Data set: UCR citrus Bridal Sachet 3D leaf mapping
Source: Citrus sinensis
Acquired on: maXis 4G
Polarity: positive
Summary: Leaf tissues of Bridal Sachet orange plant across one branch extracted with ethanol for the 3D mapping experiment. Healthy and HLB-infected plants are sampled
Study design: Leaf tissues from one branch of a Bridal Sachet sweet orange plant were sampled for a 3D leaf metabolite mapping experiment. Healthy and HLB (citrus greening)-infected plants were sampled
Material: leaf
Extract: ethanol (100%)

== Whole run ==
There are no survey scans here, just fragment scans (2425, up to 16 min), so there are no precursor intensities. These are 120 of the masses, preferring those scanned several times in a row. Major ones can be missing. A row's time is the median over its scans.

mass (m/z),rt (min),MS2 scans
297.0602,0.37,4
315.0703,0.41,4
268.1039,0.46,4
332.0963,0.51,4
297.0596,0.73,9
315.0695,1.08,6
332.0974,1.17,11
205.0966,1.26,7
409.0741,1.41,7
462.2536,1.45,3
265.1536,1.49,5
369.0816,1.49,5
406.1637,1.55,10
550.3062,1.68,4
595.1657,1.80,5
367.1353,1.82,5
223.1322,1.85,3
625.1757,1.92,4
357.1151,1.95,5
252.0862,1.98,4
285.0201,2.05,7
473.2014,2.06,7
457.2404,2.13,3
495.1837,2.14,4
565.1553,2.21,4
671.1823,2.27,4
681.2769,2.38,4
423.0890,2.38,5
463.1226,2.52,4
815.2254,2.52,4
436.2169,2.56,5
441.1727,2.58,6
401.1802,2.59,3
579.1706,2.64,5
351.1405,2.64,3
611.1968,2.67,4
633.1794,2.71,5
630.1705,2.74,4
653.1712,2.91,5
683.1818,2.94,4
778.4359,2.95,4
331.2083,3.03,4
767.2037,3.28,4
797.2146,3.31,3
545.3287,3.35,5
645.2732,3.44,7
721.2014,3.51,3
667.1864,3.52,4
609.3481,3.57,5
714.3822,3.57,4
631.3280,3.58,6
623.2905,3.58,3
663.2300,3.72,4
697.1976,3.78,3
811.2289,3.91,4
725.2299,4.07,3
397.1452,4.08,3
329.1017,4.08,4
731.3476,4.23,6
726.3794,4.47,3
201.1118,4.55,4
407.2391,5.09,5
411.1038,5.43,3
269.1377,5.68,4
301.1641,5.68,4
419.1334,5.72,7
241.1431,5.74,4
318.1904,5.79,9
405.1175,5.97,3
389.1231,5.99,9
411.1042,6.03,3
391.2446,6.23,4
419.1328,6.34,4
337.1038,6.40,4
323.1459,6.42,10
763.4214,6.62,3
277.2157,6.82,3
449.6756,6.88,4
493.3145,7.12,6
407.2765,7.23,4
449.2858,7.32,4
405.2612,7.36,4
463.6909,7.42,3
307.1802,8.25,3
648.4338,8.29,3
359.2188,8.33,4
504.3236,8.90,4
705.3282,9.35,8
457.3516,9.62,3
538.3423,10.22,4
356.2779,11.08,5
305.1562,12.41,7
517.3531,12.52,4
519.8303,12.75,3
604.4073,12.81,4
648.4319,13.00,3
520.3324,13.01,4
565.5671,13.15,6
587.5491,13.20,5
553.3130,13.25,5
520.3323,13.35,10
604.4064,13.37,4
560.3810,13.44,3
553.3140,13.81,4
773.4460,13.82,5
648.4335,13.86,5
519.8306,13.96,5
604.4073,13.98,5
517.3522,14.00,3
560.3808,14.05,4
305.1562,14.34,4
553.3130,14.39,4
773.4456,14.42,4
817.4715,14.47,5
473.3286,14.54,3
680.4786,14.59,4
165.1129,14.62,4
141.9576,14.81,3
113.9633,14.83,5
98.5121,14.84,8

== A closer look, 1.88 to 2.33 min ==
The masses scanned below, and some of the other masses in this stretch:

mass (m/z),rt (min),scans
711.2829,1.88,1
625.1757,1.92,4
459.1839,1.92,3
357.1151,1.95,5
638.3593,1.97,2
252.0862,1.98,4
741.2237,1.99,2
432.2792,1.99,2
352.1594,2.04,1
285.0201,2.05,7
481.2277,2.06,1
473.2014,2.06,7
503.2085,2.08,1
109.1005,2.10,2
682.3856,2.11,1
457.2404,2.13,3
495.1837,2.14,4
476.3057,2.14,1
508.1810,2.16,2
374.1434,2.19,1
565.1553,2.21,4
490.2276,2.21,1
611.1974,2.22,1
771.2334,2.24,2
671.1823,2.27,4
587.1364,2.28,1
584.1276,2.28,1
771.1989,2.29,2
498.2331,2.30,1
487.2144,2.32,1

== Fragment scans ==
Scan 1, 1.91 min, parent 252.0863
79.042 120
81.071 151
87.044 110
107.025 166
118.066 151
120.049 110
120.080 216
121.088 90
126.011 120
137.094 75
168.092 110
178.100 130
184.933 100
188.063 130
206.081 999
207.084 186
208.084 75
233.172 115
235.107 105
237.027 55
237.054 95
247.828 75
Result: Ion formula probably C12H14NO5+.
Peak formulas, by exact mass:
  206.081 C11H12NO3+ (loss of CH2O2)
  137.094 C9H13O+ (loss of C3HNO4)
  120.080 C8H10N+ (loss of C4H4O5)
  118.066 C8H8N+ (loss of C4H6O5)
  87.044 C4H7O2+ (loss of C8H7NO3)
  81.071 C6H9+ (loss of C6H5NO5)

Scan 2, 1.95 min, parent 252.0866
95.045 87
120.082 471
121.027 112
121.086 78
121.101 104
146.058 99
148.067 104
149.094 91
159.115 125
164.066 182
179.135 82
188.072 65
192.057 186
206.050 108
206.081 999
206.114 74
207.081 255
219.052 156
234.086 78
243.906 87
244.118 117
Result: Ion formula probably C12H14NO5+.
Peak formulas, by exact mass:
  206.081 C11H12NO3+ (loss of CH2O2)
  149.094 C10H13O+ (loss of C2HNO4)
  146.058 C9H8NO+ (loss of C3H6O4)
  121.101 C9H13+ (loss of C3HNO5)
  121.027 C7H5O2+ (loss of C5H9NO3)
  120.082 C8H10N+ (loss of C4H4O5)

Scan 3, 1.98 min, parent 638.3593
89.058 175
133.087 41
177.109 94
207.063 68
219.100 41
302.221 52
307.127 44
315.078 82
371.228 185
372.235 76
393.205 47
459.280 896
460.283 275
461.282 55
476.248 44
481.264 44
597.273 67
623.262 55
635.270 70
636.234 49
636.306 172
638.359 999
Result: Ion formula probably C26H56NO16+.
Peak formulas, by exact mass:
  638.359 C26H56NO16+ (precursor)
  459.280 C20H43O11+ (loss of C6H13NO5)
  371.228 C16H35O9+
  219.100 C13H15O3+
  207.063 C11H11O4+
  89.058 C4H9O2+
Chance of each structure for C26H52O16 [M+NH4]+:
  OCCOCCOCCOCCOCCOCCOCCOCCOCCOCCOC1OC(CO)C(O)C(O)C1O (in silico), p=0.13
  not listed, p=0.87

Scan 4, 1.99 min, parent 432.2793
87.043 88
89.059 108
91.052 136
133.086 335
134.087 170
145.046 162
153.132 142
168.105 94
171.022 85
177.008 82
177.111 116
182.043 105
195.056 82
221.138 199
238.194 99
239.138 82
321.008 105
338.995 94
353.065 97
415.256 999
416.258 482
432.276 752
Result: Likely Nonaethylene glycol, OCCOCCOCCOCCOCCOCCOCCOCCOCCO (C18H38O10, [M+NH4]+). This scan alone may not settle the call.
Peak formulas, by exact mass:
  432.276 C18H42NO10+ (precursor)
  415.256 C18H39O10+ (loss of NH3)
  221.138 C10H21O5+
  182.043 C8H8NO4+
  177.111 C8H17O4+
  133.086 C6H13O3+
  89.059 C4H9O2+
  87.043 C4H7O2+
Chance of each structure for C18H38O10 [M+NH4]+:
  Nonaethylene glycol, OCCOCCOCCOCCOCCOCCOCCOCCOCCO, p=0.81
  not listed, p=0.19

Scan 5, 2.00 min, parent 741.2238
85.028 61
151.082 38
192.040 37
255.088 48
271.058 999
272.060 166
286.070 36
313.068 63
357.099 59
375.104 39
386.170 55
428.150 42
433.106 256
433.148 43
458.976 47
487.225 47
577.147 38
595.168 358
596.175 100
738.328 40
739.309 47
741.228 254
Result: Ion C33H41O19+, likely [M+H]+ of C33H40O19; structure open.
Peak formulas, by exact mass:
  741.228 C33H41O19+ (precursor)
  595.168 C27H31O15+ (loss of C6H10O4)
  433.148 C22H25O9+
  357.099 C12H21O12+
  313.068 C17H13O6+
  271.058 C15H11O5+
  85.028 C4H5O2+

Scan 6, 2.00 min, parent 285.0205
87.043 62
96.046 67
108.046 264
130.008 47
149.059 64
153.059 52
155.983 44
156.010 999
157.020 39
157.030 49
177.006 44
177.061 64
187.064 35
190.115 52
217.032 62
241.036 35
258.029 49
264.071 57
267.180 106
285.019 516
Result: [M+H]+ of C10H9ClN4O2S; a weak lead is Sulfachloropyridazine, Nc1ccc(S(=O)(=O)Nc2ccc(Cl)nn2)cc1 or something close to it. Likely class: Benzene and substituted derivatives.
Peak formulas, by exact mass:
  285.019 C10H10ClN4O2S+ (precursor)
  157.030 C7H9O2S+ (loss of C3HClN4)
  156.010 C6H6NO2S+ (loss of C4H4ClN3)
  87.043 C4H7O2+ (loss of C6H3ClN4S)
Chance of each structure for C10H9ClN4O2S [M+H]+:
  Sulfachloropyridazine, Nc1ccc(S(=O)(=O)Nc2ccc(Cl)nn2)cc1, p=0.43
  Sulfaclozine, Nc1ccc(S(=O)(=O)Nc2cncc(Cl)n2)cc1, p=0.38
  4-amino-N-(3-chloropyrazin-2-yl)benzenesulfonamide, Nc1ccc(S(=O)(=O)Nc2nccnc2Cl)cc1, p=0.03
  not listed, p=0.16

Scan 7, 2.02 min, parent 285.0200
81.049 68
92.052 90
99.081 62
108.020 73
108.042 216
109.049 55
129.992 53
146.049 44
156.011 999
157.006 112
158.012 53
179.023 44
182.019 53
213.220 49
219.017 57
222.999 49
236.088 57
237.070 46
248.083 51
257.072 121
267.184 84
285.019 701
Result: Tentatively Sulfachloropyridazine, Nc1ccc(S(=O)(=O)Nc2ccc(Cl)nn2)cc1 (C10H9ClN4O2S, [M+H]+). Likely class: Benzene and substituted derivatives.
Peak formulas, by exact mass:
  285.019 C10H10ClN4O2S+ (precursor)
  157.006 C5H5N2O2S+ (loss of C5H5ClN2)
  156.011 C6H6NO2S+ (loss of C4H4ClN3)
  109.049 C4H5N4+ (loss of C6H5ClO2S)
Chance of each structure for C10H9ClN4O2S [M+H]+:
  Sulfachloropyridazine, Nc1ccc(S(=O)(=O)Nc2ccc(Cl)nn2)cc1, p=0.57
  Sulfaclozine, Nc1ccc(S(=O)(=O)Nc2cncc(Cl)n2)cc1, p=0.33
  sulfachlorpyrazine, Nc1ccc(S(=O)(=O)Nc2cnc(Cl)cn2)cc1, p=0.04
  not listed, p=0.06

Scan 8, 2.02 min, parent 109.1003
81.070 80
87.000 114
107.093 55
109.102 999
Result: The ion is C8H13+. This scan alone may not settle the call.

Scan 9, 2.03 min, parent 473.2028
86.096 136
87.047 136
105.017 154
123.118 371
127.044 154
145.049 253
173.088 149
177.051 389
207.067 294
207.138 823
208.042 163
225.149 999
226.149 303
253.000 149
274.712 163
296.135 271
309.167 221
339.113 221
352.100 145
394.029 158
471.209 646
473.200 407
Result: Fragments with one fitting formula: 123.118 C9H15+, 105.017 C3H5O4+, 86.096 C5H12N+.

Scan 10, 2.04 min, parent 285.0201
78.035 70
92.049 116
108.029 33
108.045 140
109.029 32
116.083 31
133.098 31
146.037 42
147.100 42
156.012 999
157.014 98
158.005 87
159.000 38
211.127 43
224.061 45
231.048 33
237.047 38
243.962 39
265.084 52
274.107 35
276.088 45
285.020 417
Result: Likely Sulfachloropyridazine, Nc1ccc(S(=O)(=O)Nc2ccc(Cl)nn2)cc1 (C10H9ClN4O2S, [M+H]+). Likely class: Benzene and substituted derivatives.
Peak formulas, by exact mass:
  285.020 C10H10ClN4O2S+ (precursor)
  156.012 C6H6NO2S+ (loss of C4H4ClN3)
  108.045 C6H6NO+ (loss of C4H4ClN3OS)
  92.049 C6H6N+ (loss of C4H4ClN3O2S)
Chance of each structure for C10H9ClN4O2S [M+H]+:
  Sulfachloropyridazine, Nc1ccc(S(=O)(=O)Nc2ccc(Cl)nn2)cc1, p=0.72
  Sulfaclozine, Nc1ccc(S(=O)(=O)Nc2cncc(Cl)n2)cc1, p=0.09
  not listed, p=0.19

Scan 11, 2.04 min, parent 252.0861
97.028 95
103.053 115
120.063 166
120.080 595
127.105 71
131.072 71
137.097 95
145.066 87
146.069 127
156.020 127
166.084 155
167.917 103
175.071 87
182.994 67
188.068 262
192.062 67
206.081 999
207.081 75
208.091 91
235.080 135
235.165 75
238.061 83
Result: Ion C12H14NO5+, likely [M+H]+ of C12H13NO5; structure open.
Peak formulas, by exact mass:
  206.081 C11H12NO3+ (loss of CH2O2)
  188.068 C11H10NO2+ (loss of CH2O2 + H2O)
  166.084 C9H12NO2+ (loss of C3H2O3)
  145.066 C10H9O+ (loss of C2H5NO4)
  137.097 C9H13O+ (loss of C3HNO4)
  120.080 C8H10N+ (loss of C4H4O5)
  103.053 C8H7+ (loss of C4H7NO5)
  97.028 C5H5O2+ (loss of C7H9NO3)
Chance of each structure for C12H13NO5 [M+H]+:
  n-carboxyacetyl-d-phenylalanine, O=C(O)CC(=O)NC(Cc1ccccc1)C(=O)O, p=0.19
  O=C(CO)C(=O)NC(Cc1ccccc1)C(=O)O (in silico), p=0.07
  not listed, p=0.74

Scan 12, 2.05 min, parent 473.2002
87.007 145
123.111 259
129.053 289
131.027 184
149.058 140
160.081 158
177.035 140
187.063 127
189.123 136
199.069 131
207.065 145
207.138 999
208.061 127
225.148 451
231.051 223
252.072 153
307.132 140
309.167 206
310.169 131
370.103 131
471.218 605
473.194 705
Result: Fragments with one fitting formula: 87.007 C3H3O3+.

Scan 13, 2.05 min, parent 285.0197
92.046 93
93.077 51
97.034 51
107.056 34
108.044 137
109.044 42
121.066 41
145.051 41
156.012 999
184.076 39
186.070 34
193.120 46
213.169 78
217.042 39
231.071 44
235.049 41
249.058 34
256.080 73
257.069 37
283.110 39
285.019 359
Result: Tentatively Sulfachloropyridazine, Nc1ccc(S(=O)(=O)Nc2ccc(Cl)nn2)cc1 (C10H9ClN4O2S, [M+H]+). Likely class: Benzene and substituted derivatives. This scan alone may not settle the call.
Peak formulas, by exact mass:
  285.019 C10H10ClN4O2S+ (precursor)
  156.012 C6H6NO2S+ (loss of C4H4ClN3)
  108.044 C6H6NO+ (loss of C4H4ClN3OS)
Chance of each structure for C10H9ClN4O2S [M+H]+:
  Sulfachloropyridazine, Nc1ccc(S(=O)(=O)Nc2ccc(Cl)nn2)cc1, p=0.55
  Sulfaclozine, Nc1ccc(S(=O)(=O)Nc2cncc(Cl)n2)cc1, p=0.23
  not listed, p=0.22

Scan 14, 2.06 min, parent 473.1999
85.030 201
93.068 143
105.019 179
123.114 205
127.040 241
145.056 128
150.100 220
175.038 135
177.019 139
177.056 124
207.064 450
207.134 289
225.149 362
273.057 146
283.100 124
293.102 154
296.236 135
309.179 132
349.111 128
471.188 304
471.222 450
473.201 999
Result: Ion formula probably C22H33O11+. This scan alone may not settle the call.

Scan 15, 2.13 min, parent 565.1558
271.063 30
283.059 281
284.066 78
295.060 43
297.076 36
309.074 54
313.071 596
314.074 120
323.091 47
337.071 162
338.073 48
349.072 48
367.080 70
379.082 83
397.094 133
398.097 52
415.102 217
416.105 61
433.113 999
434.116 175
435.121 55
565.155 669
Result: Ion C26H29O14+, likely [M+H]+ of C26H28O14; structure open. Likely class: Flavonoids.
Peak formulas, by exact mass:
  565.155 C26H29O14+ (precursor)
  433.113 C21H21O10+ (loss of C5H8O4)
  415.102 C21H19O9+ (loss of C5H10O5)
  367.080 C20H15O7+ (loss of C6H14O7)
  337.071 C19H13O6+
  323.091 C19H15O5+
  313.071 C17H13O6+
  309.074 C18H13O5+
  295.060 C17H11O5+
  283.059 C16H11O5+
Chance of each structure for C26H28O14 [M+H]+:
  Isovitexin 2''-O-arabinoside, O=c1cc(-c2ccc(O)cc2)oc2cc(O)c(C3OC(CO)C(O)C(O)C3OC3OCC(O)C(O)C3O)c(O)c12, p=0.10
  O=c1cc(-c2ccc(O)cc2)oc2c(C3OC(CO)C(O)C(O)C3OC3OCC(O)C(O)C3O)c(O)cc(O)c12, p=0.06
  O=c1cc(-c2ccc(O)cc2)oc2c(C3OC(CO)C(O)C(O)C3OC3OC(CO)C(O)C3O)c(O)cc(O)c12, p=0.04
  not listed, p=0.80

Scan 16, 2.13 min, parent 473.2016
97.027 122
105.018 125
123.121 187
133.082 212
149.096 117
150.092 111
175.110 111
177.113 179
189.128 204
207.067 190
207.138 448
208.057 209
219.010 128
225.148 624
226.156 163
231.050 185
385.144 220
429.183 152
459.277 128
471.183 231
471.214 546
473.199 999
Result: Ion formula probably C22H33O11+.

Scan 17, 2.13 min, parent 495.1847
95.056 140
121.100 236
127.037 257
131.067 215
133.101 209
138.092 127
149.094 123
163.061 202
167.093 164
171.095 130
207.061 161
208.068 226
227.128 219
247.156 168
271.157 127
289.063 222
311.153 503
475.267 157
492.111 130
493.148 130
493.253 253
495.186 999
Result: Ion formula probably C24H31O11+. This scan alone may not settle the call.

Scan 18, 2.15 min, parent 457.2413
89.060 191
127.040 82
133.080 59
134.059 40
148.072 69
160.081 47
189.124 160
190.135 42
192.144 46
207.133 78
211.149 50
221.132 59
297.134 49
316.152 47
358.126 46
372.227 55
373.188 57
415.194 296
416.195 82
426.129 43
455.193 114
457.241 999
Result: Precursor loses C3H6 to 415.194. Fragments with one fitting formula: 89.060 C4H9O2+.

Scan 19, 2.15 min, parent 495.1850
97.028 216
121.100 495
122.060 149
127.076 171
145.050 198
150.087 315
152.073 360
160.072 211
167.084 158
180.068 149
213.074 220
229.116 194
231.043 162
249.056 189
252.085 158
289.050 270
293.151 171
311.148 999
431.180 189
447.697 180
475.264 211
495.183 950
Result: Ion formula probably C24H31O11+. This scan alone may not settle the call.
Peak formulas, by exact mass:
  495.183 C24H31O11+ (precursor)
  311.148 C16H23O6+ (loss of C8H8O5)
  293.151 C20H21O2+
  213.074 C10H13O5+
  167.084 C13H11+
  145.050 C6H9O4+
  127.076 C7H11O2+
  121.100 C9H13+
  97.028 C5H5O2+

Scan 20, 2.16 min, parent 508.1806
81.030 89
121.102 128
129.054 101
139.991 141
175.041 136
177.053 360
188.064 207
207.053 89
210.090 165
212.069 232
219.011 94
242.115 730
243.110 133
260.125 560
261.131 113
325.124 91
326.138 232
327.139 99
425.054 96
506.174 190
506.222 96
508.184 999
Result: Ion C24H30NO11+, likely [M+H]+ of C24H29NO11; structure open. This scan alone may not settle the call.
Peak formulas, by exact mass:
  508.184 C24H30NO11+ (precursor)
  326.138 C19H20NO4+ (loss of C5H10O7)
  325.124 C23H17O2+
  260.125 C15H18NO3+
  242.115 C15H16NO2+
  219.011 C7H7O8+
  212.069 C13H10NO2+
  210.090 C14H12NO+
  177.053 C10H9O3+
  129.054 C6H9O3+
  121.102 C9H13+

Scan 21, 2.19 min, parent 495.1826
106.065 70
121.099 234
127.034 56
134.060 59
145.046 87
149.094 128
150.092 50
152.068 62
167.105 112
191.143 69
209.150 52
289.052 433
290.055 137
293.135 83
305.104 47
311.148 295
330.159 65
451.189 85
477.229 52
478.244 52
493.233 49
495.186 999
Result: Ion formula probably C24H31O11+. This scan alone may not settle the call.
Peak formulas, by exact mass:
  495.186 C24H31O11+ (precursor)
  311.148 C16H23O6+ (loss of C8H8O5)
  305.104 C9H21O11+ (loss of C15H10)
  293.135 C16H21O5+
  289.052 C11H13O9+
  191.143 C13H19O+
  167.105 C10H15O2+
  121.099 C9H13+

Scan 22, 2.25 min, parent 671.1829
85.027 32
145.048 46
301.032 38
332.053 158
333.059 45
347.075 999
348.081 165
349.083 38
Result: Ion C29H35O18+, likely [M+H]+ of C29H34O18; structure open. Likely class: Flavonoids.
Peak formulas, by exact mass:
  347.075 C17H15O8+
  145.048 C6H9O4+
Chance of each structure for C29H34O18 [M+H]+:
  COc1cc(-c2oc3cc(O)c(OC)c(O)c3c(=O)c2OC2OC(COC3OC(CO)C(O)C(O)C3O)C(O)C(O)C2O)ccc1O, p=0.08
  Limocitrin 3-O-sophoroside, COc1cc(-c2oc3c(OC)c(O)cc(O)c3c(=O)c2OC2OC(CO)C(O)C(O)C2OC2OC(CO)C(O)C(O)C2O)ccc1O, p=0.03
  COc1cc(-c2oc3c(OC)c(O)cc(O)c3c(=O)c2OC2OC(COC3OC(CO)C(O)C(O)C3O)C(O)C(O)C2O)ccc1O (in silico), p=0.03
  not listed, p=0.86

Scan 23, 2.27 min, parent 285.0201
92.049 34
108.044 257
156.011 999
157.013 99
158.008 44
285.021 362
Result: Likely Sulfachloropyridazine, Nc1ccc(S(=O)(=O)Nc2ccc(Cl)nn2)cc1 (C10H9ClN4O2S, [M+H]+). Likely class: Benzene and substituted derivatives.
Peak formulas, by exact mass:
  285.021 C10H10ClN4O2S+ (precursor)
  156.011 C6H6NO2S+ (loss of C4H4ClN3)
  108.044 C6H6NO+ (loss of C4H4ClN3OS)
Chance of each structure for C10H9ClN4O2S [M+H]+:
  Sulfachloropyridazine, Nc1ccc(S(=O)(=O)Nc2ccc(Cl)nn2)cc1, p=0.89
  Sulfaclozine, Nc1ccc(S(=O)(=O)Nc2cncc(Cl)n2)cc1, p=0.04
  not listed, p=0.07

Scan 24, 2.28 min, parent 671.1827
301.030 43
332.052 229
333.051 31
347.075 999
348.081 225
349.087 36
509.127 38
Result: Ion C29H35O18+, likely [M+H]+ of C29H34O18; structure open. Likely class: Flavonoids.
Peak formulas, by exact mass:
  347.075 C17H15O8+
Chance of each structure for C29H34O18 [M+H]+:
  COc1cc(-c2oc3cc(O)c(OC)c(O)c3c(=O)c2OC2OC(COC3OC(CO)C(O)C(O)C3O)C(O)C(O)C2O)ccc1O, p=0.08
  Limocitrin 3-O-sophoroside, COc1cc(-c2oc3c(OC)c(O)cc(O)c3c(=O)c2OC2OC(CO)C(O)C(O)C2OC2OC(CO)C(O)C(O)C2O)ccc1O, p=0.03
  COc1cc(-c2oc3c(OC)c(O)cc(O)c3c(=O)c2OC2OC(COC3OC(CO)C(O)C(O)C3O)C(O)C(O)C2O)ccc1O (in silico), p=0.03
  not listed, p=0.86

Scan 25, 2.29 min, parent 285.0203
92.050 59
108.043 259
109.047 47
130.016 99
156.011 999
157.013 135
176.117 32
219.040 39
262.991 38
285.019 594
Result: Likely Sulfachloropyridazine, Nc1ccc(S(=O)(=O)Nc2ccc(Cl)nn2)cc1 (C10H9ClN4O2S, [M+H]+).
Peak formulas, by exact mass:
  285.019 C10H10ClN4O2S+ (precursor)
  156.011 C6H6NO2S+ (loss of C4H4ClN3)
  130.016 C4H5ClN3+ (loss of C6H5NO2S)
  108.043 C6H6NO+ (loss of C4H4ClN3OS)
  92.050 C6H6N+ (loss of C4H4ClN3O2S)
Chance of each structure for C10H9ClN4O2S [M+H]+:
  Sulfachloropyridazine, Nc1ccc(S(=O)(=O)Nc2ccc(Cl)nn2)cc1, p=0.80
  Sulfaclozine, Nc1ccc(S(=O)(=O)Nc2cncc(Cl)n2)cc1, p=0.05
  not listed, p=0.15

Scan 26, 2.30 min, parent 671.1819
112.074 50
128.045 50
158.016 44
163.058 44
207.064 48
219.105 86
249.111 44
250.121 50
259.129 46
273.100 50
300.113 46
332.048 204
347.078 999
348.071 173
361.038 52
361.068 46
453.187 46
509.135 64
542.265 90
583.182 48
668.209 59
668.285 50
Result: Ion C29H35O18+, likely [M+H]+ of C29H34O18; structure open. Likely class: Flavonoids.
Peak formulas, by exact mass:
  453.187 C26H29O7+
  361.068 C21H13O6+
  361.038 C13H13O12+
  347.078 C17H15O8+
  249.111 C14H17O4+
  207.064 C11H11O4+
  163.058 C6H11O5+

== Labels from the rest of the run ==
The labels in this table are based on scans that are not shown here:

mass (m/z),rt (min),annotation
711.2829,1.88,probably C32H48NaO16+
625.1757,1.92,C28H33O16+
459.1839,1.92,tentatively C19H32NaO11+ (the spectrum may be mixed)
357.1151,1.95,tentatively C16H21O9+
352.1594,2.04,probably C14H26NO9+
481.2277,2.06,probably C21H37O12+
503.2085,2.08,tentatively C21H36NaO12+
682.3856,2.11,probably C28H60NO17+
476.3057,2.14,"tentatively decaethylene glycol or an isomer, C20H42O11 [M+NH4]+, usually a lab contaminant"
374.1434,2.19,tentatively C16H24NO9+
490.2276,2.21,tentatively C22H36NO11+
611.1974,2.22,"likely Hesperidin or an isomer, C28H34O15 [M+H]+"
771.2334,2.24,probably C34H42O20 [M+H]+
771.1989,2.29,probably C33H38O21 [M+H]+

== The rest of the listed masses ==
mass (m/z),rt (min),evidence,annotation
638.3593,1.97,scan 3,tentatively C26H56NO16+
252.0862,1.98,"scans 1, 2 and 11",probably C12H13NO5 [M+H]+
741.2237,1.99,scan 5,probably C33H40O19 [M+H]+
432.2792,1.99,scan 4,"likely Nonaethylene glycol, C18H38O10 [M+NH4]+, usually a lab contaminant"
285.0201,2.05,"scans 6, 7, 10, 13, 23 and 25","likely Sulfachloropyridazine, C10H9ClN4O2S [M+H]+, often an added standard"
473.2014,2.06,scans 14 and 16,tentatively C22H33O11+
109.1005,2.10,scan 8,probably C8H13+
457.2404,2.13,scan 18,not assigned
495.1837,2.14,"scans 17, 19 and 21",tentatively C24H31O11+
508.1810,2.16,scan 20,probably C24H29NO11 [M+H]+
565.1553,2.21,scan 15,probably C26H28O14 [M+H]+
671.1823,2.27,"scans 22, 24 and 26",probably C29H34O18 [M+H]+
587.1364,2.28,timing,probably [M+Na]+ of the molecule that gives 565.1553 (C26H28O14)
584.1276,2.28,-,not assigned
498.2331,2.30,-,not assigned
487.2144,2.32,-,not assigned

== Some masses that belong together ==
- At 2.21 min, 2 masses probably come from one molecule, C26H28O14: 565.1553 [M+H]+ and 587.1364 [M+Na]+.